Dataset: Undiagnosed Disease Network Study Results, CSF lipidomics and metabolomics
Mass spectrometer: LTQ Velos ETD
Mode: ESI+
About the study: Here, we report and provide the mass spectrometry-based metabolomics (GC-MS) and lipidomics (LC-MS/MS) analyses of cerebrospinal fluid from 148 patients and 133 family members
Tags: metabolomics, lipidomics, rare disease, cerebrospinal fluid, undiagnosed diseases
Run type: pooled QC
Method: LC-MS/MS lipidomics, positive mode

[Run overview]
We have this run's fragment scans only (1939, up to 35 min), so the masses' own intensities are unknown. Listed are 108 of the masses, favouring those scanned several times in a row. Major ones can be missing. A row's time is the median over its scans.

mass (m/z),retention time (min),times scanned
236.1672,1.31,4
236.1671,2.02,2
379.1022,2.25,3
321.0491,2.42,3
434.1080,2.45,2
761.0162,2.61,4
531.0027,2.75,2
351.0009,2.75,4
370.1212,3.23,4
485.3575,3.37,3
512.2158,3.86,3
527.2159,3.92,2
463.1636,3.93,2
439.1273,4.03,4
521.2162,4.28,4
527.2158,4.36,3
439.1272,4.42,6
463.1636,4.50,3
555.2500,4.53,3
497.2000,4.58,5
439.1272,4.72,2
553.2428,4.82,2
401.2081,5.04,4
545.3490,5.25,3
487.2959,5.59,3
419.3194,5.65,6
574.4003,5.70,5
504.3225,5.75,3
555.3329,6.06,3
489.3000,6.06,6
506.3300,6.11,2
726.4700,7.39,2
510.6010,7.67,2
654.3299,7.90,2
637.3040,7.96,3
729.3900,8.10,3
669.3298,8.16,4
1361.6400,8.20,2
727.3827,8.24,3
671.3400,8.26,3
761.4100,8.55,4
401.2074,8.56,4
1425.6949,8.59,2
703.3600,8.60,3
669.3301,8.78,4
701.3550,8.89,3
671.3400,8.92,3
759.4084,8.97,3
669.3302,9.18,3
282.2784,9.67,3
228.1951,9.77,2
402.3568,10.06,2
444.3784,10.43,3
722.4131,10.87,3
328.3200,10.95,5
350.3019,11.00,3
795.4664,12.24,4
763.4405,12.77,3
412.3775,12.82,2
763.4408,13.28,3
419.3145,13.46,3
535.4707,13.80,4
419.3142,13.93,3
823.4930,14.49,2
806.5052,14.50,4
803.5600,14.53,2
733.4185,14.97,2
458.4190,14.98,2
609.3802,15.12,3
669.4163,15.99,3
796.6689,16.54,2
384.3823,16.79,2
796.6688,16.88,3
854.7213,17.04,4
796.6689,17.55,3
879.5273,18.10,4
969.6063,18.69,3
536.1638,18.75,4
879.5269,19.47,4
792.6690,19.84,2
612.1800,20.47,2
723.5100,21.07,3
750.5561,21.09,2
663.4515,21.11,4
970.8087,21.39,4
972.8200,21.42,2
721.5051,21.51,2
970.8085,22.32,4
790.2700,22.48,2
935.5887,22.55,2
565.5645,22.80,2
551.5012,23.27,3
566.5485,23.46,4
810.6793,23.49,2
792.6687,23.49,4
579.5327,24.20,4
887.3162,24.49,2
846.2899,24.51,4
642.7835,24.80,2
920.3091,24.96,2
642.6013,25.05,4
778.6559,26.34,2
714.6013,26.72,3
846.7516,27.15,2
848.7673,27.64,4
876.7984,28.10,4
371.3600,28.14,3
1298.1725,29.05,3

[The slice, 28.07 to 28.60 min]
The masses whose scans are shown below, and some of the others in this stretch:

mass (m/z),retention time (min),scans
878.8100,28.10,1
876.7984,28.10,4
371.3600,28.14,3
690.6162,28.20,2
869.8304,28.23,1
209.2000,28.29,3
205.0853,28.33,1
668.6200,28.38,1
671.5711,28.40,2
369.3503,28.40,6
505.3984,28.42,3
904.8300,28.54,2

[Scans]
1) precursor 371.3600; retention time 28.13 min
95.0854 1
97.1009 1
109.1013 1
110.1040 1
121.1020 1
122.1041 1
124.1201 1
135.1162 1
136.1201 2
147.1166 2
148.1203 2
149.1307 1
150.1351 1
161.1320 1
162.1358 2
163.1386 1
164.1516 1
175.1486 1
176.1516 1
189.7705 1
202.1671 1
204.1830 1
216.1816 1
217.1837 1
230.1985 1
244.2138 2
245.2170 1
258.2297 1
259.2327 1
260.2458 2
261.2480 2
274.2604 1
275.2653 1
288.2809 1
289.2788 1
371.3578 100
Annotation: Fragments with one fitting formula: 161.1320 C12H17+, 147.1166 C11H15+, 135.1162 C10H15+, 109.1013 C8H13+, 97.1009 C7H13+, 95.0854 C7H11+.

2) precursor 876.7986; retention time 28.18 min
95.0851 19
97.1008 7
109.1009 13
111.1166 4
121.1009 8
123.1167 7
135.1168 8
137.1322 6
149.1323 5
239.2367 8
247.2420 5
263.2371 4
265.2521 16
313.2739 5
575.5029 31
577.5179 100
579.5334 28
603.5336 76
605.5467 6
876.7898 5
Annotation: [M+NH4]+ of TG 52:2, C55H102O6 (rule-based lipid annotation).
Fragment ions:
95.0851: C7H11+
97.1008: C7H13+
109.1009: C8H13+
111.1166: C8H15+
121.1009: C9H13+
123.1167: C9H15+
135.1168: C10H15+
137.1322: C10H17+
149.1323: C11H17+
239.2367: C16H31O+
247.2420: C18H31+
263.2371: C18H31O+
265.2521: C18H33O+
313.2739: C19H37O3+
575.5029: C37H67O4+
577.5179: C37H69O4+
579.5334: C37H71O4+
603.5336: C39H71O4+
876.7898: C55H106NO6+ (precursor)

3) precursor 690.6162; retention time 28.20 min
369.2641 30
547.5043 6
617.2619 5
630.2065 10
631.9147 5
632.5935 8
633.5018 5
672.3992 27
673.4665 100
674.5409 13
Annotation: Best ion formula, uncertain: C47H80NO2+. This scan alone may not settle the call.

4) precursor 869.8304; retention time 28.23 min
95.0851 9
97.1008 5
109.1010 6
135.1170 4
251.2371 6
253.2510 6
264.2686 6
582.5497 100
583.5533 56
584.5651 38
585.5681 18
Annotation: Fragments with one fitting formula: 109.1010 C8H13+, 95.0851 C7H11+.

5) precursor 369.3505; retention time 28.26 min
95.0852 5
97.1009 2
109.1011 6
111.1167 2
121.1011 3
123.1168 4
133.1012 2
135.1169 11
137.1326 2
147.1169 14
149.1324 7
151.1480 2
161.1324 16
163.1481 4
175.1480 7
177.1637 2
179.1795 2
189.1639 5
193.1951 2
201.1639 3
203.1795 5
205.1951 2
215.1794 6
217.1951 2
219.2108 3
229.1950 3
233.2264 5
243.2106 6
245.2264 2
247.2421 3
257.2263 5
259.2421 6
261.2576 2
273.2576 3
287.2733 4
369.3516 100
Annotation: Ion formula C27H45+; adduct and structure open. (p = 1.00). Class: Steroids and steroid derivatives.
Fragment ions:
95.0852: C7H11+
97.1009: C7H13+
109.1011: C8H13+
111.1167: C8H15+
121.1011: C9H13+
123.1168: C9H15+
133.1012: C10H13+
135.1169: C10H15+
137.1326: C10H17+
147.1169: C11H15+
149.1324: C11H17+
151.1480: C11H19+
161.1324: C12H17+
163.1481: C12H19+
175.1480: C13H19+
177.1637: C13H21+
179.1795: C13H23+
189.1639: C14H21+
193.1951: C14H25+
201.1639: C15H21+
203.1795: C15H23+
205.1951: C15H25+
215.1794: C16H23+
217.1951: C16H25+
219.2108: C16H27+
229.1950: C17H25+
233.2264: C17H29+
243.2106: C18H27+
245.2264: C18H29+
247.2421: C18H31+
257.2263: C19H29+
259.2421: C19H31+
261.2576: C19H33+
273.2576: C20H33+
287.2733: C21H35+
369.3516: C27H45+ (precursor)

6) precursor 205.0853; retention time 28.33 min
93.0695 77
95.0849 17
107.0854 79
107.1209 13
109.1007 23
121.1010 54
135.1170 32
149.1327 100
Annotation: Ion formula C12H13O3+; adduct and structure open. (p = 0.97).
Fragment ions:
93.0695: C7H9+
107.0854: C8H11+
121.1010: C9H13+

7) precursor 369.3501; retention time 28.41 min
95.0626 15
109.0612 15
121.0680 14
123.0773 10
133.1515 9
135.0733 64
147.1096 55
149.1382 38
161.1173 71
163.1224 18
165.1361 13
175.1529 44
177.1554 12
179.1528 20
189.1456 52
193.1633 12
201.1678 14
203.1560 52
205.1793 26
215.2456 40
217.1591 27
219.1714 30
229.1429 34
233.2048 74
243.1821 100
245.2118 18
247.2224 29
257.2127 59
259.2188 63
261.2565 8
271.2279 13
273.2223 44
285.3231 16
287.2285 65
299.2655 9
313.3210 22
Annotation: Ion formula C27H45+; adduct and structure open. This scan alone may not settle the call. Much of the strong signal is not assigned to this ion.

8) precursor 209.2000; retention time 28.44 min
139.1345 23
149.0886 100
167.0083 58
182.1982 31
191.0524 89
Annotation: Best ion formula, uncertain: C13H25N2+. This scan alone may not settle the call. Much of the strong signal is not assigned to this ion.

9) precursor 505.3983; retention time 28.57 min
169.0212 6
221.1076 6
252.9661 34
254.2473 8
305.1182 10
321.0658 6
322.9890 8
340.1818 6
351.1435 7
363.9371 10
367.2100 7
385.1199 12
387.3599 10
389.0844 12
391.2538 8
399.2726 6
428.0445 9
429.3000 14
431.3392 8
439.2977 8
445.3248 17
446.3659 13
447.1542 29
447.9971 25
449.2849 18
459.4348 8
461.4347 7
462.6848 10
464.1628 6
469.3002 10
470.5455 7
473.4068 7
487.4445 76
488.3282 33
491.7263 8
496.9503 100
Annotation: Best ion formula, uncertain: C30H53N2O4+. This scan alone may not settle the call. Much of the strong signal is not assigned to this ion.

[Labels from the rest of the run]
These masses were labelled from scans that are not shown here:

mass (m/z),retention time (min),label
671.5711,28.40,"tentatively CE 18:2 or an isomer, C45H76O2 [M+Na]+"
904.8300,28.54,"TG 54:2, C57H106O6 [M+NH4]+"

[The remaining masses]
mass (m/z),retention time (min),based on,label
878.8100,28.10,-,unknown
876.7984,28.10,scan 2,"TG 52:2, C55H102O6 [M+NH4]+"
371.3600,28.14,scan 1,unknown
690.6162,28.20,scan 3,tentatively C47H80NO2+
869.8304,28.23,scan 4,unknown
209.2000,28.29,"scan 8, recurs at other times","tentatively C13H25N2+ (the spectrum may be mixed) (perhaps background, or a peak's tail)"
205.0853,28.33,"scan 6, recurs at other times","C12H13O3+ (perhaps background, or a peak's tail)"
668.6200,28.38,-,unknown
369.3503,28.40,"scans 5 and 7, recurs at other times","C27H45+ (perhaps background, or a peak's tail)"
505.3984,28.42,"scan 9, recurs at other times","tentatively C30H53N2O4+ (the spectrum may be mixed) (perhaps background, or a peak's tail)"